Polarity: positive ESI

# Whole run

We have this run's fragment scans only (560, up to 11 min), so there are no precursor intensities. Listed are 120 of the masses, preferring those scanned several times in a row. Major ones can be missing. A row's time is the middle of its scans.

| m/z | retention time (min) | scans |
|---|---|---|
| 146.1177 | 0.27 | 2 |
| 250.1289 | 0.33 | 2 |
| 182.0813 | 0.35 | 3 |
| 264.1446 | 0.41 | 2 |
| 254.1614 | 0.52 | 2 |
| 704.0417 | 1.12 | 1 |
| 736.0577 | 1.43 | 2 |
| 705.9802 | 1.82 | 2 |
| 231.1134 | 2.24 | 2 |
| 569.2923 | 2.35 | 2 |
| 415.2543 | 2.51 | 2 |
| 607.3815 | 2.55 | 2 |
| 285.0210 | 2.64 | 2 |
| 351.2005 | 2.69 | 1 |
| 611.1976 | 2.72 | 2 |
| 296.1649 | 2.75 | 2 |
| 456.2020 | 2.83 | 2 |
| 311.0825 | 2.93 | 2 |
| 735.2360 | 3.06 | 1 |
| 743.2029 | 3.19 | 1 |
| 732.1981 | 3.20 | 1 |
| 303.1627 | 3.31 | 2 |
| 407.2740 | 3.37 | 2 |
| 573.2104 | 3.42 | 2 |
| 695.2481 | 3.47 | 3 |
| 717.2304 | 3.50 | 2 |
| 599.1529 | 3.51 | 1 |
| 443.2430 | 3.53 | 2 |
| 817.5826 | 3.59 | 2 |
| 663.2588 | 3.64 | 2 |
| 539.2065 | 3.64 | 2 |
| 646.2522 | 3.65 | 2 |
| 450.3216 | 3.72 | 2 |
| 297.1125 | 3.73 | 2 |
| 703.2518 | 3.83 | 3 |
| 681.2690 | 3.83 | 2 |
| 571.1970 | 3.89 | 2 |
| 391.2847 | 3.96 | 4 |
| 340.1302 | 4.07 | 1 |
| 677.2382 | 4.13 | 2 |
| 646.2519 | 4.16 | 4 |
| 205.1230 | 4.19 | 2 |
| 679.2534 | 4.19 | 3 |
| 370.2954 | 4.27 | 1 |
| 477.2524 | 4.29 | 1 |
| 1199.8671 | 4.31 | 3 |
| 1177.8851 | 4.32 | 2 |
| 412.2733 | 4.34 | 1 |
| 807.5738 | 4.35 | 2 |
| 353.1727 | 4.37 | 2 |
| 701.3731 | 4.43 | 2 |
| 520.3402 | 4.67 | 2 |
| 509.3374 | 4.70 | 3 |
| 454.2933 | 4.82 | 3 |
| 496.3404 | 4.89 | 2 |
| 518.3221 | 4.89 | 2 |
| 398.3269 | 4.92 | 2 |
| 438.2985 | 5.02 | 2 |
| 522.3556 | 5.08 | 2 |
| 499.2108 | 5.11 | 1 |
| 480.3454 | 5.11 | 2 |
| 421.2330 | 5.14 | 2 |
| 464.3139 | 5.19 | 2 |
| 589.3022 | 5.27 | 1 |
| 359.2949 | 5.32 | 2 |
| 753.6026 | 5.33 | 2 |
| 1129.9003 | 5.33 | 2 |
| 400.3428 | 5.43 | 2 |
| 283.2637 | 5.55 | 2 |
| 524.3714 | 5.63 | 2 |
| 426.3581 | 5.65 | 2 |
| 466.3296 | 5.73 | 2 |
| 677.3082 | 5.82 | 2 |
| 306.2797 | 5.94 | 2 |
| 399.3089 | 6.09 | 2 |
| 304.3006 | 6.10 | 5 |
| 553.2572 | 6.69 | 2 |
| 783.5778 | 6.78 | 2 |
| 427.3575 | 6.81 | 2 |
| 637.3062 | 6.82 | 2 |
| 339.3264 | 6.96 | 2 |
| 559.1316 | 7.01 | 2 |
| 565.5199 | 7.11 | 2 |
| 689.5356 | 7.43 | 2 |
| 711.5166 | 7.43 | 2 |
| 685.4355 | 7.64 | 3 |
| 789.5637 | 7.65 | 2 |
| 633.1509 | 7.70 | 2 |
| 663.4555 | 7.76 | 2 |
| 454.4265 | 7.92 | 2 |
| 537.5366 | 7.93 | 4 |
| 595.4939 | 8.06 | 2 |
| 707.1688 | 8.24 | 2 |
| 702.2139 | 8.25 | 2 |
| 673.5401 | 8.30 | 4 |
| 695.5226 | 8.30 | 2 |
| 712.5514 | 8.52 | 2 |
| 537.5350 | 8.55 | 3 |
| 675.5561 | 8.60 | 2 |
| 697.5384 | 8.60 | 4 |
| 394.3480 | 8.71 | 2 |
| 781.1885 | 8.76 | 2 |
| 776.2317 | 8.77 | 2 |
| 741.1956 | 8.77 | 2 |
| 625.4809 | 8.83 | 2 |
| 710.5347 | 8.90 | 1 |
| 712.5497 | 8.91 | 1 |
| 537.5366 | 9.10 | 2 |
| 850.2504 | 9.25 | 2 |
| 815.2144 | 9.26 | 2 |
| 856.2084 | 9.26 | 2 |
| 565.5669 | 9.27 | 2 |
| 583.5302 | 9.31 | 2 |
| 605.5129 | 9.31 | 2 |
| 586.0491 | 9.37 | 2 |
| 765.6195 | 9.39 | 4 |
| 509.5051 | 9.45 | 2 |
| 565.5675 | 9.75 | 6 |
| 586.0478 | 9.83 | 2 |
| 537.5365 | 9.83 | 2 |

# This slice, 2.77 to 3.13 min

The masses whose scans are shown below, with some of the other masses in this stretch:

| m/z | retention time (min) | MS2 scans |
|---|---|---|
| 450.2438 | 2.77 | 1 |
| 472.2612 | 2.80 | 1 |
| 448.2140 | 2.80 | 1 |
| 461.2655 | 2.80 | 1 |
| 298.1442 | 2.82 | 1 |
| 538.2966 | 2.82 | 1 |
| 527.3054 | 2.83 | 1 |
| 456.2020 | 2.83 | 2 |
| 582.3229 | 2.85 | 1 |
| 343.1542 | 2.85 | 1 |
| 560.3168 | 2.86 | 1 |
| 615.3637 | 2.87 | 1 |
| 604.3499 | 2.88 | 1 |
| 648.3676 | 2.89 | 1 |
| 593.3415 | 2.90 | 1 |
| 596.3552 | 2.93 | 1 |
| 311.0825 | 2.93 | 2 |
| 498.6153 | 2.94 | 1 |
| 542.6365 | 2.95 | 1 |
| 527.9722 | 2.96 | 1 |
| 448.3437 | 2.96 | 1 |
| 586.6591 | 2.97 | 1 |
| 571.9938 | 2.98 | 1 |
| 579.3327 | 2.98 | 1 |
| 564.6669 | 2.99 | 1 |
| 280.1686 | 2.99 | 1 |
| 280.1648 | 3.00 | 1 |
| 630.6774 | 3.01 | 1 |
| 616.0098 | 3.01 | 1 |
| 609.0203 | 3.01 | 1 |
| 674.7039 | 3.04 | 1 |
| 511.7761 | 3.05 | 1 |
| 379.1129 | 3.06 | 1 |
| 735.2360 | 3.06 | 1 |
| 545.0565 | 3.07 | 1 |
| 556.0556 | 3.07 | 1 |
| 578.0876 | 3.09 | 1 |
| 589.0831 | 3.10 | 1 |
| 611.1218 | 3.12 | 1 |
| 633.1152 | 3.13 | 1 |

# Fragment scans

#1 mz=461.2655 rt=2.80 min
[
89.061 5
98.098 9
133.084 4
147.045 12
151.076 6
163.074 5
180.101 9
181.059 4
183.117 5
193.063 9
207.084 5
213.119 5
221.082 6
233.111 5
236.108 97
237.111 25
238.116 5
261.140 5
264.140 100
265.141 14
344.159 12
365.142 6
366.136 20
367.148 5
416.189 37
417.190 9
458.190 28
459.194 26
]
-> Tentative composition C26H33N6O2+.

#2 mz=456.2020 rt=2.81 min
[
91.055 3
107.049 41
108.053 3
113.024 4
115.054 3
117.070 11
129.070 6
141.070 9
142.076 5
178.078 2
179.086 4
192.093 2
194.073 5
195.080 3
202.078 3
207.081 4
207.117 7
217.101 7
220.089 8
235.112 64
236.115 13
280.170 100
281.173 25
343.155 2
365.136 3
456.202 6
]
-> The ion is C25H30NO7+. (p = 0.96).
Fragment ions:
m/z 107.049 C7H7O+
m/z 117.070 C9H9+
m/z 129.070 C10H9+
m/z 141.070 C11H9+
m/z 207.081 C15H11O+
m/z 207.117 C16H15+
m/z 217.101 C17H13+
m/z 235.112 C17H15O+
m/z 280.170 C19H22NO+
m/z 456.202 C25H30NO7+ (precursor)
Possible structures for C25H29NO7 [M+H]+ (probability):
C[N+](C)(CCC=C1c2ccccc2COc2ccccc21)C1OC(C(=O)[O-])C(O)C(O)C1O, p=0.18
none of these, p=0.82

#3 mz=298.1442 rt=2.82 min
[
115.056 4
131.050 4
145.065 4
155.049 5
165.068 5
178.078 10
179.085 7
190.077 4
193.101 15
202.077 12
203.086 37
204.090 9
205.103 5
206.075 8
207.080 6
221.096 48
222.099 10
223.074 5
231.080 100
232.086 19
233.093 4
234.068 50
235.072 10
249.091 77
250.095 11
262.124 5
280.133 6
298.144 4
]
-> The ion is C18H20NO3+. (p = 0.95).
Fragment ions:
m/z 155.049 C11H7O+
m/z 178.078 C14H10+•
m/z 193.101 C15H13+
m/z 202.077 C16H10+•
m/z 203.086 C16H11+
m/z 207.080 C15H11O+
m/z 221.096 C16H13O+
m/z 231.080 C17H11O+
m/z 234.068 C16H10O2+•
m/z 249.091 C17H13O2+
m/z 262.124 C18H16NO+
m/z 280.133 C18H18NO2+
m/z 298.144 C18H20NO3+ (precursor)

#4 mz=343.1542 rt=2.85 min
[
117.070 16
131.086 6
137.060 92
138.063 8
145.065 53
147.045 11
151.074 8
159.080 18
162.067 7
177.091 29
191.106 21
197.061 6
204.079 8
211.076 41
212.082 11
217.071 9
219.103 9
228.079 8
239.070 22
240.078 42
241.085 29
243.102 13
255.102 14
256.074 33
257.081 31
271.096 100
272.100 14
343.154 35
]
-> The ion is C20H23O5+. (p = 0.99).
Fragment ions:
m/z 117.070 C9H9+
m/z 131.086 C10H11+
m/z 137.060 C8H9O2+
m/z 145.065 C10H9O+
m/z 147.045 C9H7O2+
m/z 159.080 C11H11O+
m/z 177.091 C11H13O2+
m/z 191.106 C12H15O2+
m/z 211.076 C14H11O2+
m/z 239.070 C15H11O3+
m/z 240.078 C15H12O3+•
m/z 243.102 C15H15O3+
m/z 255.102 C16H15O3+
m/z 256.074 C15H12O4+•
m/z 257.081 C15H13O4+
m/z 271.096 C16H15O4+
m/z 343.154 C20H23O5+ (precursor)

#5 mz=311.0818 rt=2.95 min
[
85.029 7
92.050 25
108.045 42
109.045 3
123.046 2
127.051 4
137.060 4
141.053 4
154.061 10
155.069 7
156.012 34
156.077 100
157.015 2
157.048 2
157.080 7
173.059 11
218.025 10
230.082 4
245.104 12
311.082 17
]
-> Putatively Sulfadimethoxine (C12H14N4O4S, [M+H]+): COc1cc(NS(=O)(=O)c2ccc(N)cc2)nc(OC)n1 The isomer Sulfadoxine (COc1ncnc(NS(=O)(=O)c2ccc(N)cc2)c1OC) fits about as well. (Benzenoids / Benzene and substituted derivatives).
Fragment ions:
m/z 92.050 C6H6N+
m/z 108.045 C6H6NO+
m/z 127.051 C5H7N2O2+
m/z 154.061 C6H8N3O2+
m/z 156.012 C6H6NO2S+
m/z 156.077 C6H10N3O2+
m/z 173.059 C9H7N3O+•
m/z 245.104 C12H13N4O2+
m/z 311.082 C12H15N4O4S+ (precursor)

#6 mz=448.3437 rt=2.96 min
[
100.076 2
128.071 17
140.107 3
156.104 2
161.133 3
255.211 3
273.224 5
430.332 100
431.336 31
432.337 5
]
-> The ion is C27H46NO4+. (p = 1.00). Class: Steroids and steroid derivatives.
Fragment ions:
m/z 128.071 C6H10NO2+
m/z 430.332 C27H44NO3+

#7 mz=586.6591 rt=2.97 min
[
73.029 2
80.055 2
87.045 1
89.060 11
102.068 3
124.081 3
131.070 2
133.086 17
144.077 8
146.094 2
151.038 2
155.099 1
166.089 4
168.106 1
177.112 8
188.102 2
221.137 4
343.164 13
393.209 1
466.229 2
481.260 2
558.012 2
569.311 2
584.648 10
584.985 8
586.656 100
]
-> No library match. No formula scored well. Fragments with one fitting formula: 144.077 C5H10N3O2+, 133.086 C6H13O3+, 89.060 C4H9O2+, 87.045 C4H7O2+, 73.029 C3H5O2+. Possible markers: 133.086 (polyethylene glycol unit), 89.060 (polyethylene glycol unit).

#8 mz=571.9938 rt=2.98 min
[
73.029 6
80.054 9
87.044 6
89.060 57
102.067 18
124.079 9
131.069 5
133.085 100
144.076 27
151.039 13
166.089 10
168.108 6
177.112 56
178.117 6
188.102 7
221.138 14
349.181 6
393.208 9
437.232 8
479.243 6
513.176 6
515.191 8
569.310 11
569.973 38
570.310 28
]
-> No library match. No formula scored well. Fragments with one fitting formula: 89.060 C4H9O2+, 87.044 C4H7O2+. Possible markers: 89.060 (polyethylene glycol unit).

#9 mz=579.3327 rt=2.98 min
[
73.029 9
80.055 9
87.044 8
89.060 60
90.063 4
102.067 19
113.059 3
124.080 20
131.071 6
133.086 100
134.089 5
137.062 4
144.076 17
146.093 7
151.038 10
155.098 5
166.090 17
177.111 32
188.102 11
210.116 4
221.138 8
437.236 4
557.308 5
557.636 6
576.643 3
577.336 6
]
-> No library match. No formula scored well. Fragments with one fitting formula: 131.071 C6H11O3+, 89.060 C4H9O2+, 87.044 C4H7O2+, 73.029 C3H5O2+. Possible markers: 89.060 (polyethylene glycol unit).

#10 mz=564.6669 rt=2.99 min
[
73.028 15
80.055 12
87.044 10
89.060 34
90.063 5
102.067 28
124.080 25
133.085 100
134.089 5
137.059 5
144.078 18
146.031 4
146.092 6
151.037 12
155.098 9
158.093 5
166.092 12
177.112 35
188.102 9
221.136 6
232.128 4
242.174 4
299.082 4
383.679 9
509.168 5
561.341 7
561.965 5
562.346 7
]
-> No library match. No formula scored well. Fragments with one fitting formula: 89.060 C4H9O2+, 87.044 C4H7O2+, 73.028 C3H5O2+. Possible markers: 89.060 (polyethylene glycol unit).

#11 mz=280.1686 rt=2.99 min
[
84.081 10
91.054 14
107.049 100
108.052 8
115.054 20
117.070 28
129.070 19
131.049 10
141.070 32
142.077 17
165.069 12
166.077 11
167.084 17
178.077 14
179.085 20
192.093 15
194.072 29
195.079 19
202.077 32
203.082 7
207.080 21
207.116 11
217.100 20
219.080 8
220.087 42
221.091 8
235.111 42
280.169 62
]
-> The ion is C19H22NO+. (p = 1.00). Class: Benzoxepines.
Fragment ions:
m/z 84.081 C5H10N+
m/z 91.054 C7H7+
m/z 107.049 C7H7O+
m/z 115.054 C9H7+
m/z 117.070 C9H9+
m/z 129.070 C10H9+
m/z 131.049 C9H7O+
m/z 141.070 C11H9+
m/z 178.077 C14H10+•
m/z 192.093 C15H12+•
m/z 194.072 C14H10O+•
m/z 202.077 C16H10+•
m/z 207.116 C16H15+
m/z 235.111 C17H15O+
m/z 280.169 C19H22NO+ (precursor)

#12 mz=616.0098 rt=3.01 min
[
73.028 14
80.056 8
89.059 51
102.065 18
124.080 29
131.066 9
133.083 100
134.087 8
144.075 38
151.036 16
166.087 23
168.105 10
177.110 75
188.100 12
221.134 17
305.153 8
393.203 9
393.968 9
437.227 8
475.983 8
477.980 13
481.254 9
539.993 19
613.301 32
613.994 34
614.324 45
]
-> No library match. No formula scored well. Fragments with one fitting formula: 89.059 C4H9O2+, 73.028 C3H5O2+. Possible markers: 89.059 (polyethylene glycol unit).

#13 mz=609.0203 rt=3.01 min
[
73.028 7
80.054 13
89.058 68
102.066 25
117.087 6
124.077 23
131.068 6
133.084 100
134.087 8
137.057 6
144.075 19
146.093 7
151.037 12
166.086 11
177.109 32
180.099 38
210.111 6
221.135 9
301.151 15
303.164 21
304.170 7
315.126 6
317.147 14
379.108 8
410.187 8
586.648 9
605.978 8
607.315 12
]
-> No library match. No formula scored well. Fragments with one fitting formula: 146.093 C5H12N3O2+, 102.066 C3H8N3O+, 73.028 C3H5O2+.

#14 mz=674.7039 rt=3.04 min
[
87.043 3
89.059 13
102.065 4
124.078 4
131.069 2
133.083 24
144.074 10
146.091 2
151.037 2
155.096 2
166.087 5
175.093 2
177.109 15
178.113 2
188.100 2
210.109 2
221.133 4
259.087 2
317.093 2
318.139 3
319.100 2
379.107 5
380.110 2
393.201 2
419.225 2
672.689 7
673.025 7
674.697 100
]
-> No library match. No formula scored well. Fragments with one fitting formula: 166.087 C9H12NO2+.

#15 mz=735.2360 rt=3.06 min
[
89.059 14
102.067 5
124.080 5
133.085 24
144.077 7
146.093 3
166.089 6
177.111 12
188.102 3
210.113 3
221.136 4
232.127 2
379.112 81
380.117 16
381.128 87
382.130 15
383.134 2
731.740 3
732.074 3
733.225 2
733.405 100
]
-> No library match. No formula scored well. Fragments with one fitting formula: 144.077 C5H10N3O2+, 89.059 C4H9O2+.

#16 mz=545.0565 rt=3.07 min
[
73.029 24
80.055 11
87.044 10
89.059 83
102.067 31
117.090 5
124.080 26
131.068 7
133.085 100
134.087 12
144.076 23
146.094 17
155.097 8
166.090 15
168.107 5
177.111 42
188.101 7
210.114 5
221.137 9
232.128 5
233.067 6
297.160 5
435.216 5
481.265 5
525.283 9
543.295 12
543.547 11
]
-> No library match. No formula scored well. Fragments with one fitting formula: 144.076 C5H10N3O2+, 89.059 C4H9O2+, 87.044 C4H7O2+, 73.029 C3H5O2+. Possible markers: 89.059 (polyethylene glycol unit).

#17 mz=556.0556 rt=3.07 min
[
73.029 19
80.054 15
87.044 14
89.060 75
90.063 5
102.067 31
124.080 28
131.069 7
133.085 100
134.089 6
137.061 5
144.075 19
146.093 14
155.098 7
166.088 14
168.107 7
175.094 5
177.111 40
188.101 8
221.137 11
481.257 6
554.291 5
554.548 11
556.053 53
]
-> Level 4: C20H18BrF3N7O4+.
Fragment ions:
m/z 73.029 C3H5O2+
m/z 87.044 C4H7O2+
m/z 102.067 C3H8N3O+
m/z 146.093 C5H12N3O2+
m/z 155.098 C8H12FN2+
m/z 166.088 C6H13FNO3+
m/z 556.053 C20H18BrF3N7O4+ (precursor)

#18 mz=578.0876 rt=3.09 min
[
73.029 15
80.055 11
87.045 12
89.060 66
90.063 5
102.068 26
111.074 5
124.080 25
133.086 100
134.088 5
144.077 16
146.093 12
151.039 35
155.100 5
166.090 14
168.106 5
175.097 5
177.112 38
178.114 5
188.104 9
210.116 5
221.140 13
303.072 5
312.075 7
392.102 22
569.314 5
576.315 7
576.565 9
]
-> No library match. No formula scored well. Fragments with one fitting formula: 144.077 C5H10N3O2+, 89.060 C4H9O2+, 87.045 C4H7O2+, 73.029 C3H5O2+. Possible markers: 89.060 (polyethylene glycol unit).

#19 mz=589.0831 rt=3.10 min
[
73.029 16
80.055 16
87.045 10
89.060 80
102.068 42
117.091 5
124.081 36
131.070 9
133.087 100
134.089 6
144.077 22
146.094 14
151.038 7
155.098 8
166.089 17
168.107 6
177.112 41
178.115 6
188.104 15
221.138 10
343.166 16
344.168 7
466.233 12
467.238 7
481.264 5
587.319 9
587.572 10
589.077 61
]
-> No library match. No formula scored well. Fragments with one fitting formula: 144.077 C5H10N3O2+, 133.087 C6H13O3+, 89.060 C4H9O2+, 87.045 C4H7O2+. Possible markers: 133.087 (polyethylene glycol unit), 89.060 (polyethylene glycol unit).

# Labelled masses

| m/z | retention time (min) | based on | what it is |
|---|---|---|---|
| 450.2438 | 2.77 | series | probably a PEG-type polymer or detergent, in a series with steps of C2H4O |
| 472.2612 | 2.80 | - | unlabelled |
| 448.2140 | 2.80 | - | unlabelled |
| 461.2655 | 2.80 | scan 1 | tentatively C26H33N6O2+ |
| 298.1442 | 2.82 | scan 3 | C18H20NO3+ |
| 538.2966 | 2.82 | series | probably a PEG-type polymer or detergent, in a series with steps of C2H4O |
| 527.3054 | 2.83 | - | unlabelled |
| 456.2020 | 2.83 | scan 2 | C25H30NO7+ |
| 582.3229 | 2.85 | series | probably a PEG-type polymer or detergent, in a series with steps of C2H4O |
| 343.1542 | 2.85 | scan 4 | C20H23O5+ |
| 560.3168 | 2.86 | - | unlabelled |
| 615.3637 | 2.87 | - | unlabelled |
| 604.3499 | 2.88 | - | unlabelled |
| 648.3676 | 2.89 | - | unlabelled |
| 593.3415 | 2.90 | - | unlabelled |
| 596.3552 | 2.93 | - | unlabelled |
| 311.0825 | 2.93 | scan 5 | putatively Sulfadimethoxine or an isomer, C12H14N4O4S [M+H]+, often an added standard |
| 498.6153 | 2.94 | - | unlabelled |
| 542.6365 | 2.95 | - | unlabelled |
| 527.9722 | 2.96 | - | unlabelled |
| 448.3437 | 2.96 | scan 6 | C27H46NO4+ |
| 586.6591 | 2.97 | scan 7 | unlabelled |
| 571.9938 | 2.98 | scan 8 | unlabelled |
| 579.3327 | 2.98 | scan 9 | unlabelled |
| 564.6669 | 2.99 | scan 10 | unlabelled |
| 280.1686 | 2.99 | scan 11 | C19H22NO+ |
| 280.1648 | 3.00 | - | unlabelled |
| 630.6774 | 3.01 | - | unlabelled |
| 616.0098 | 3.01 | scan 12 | unlabelled |
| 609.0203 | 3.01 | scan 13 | unlabelled |
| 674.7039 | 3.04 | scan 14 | unlabelled |
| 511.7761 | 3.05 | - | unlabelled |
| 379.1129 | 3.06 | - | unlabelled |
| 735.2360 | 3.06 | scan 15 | unlabelled |
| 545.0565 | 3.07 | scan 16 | unlabelled |
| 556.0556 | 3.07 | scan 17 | C20H18BrF3N7O4+ |
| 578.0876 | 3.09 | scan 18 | unlabelled |
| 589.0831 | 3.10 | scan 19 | unlabelled |
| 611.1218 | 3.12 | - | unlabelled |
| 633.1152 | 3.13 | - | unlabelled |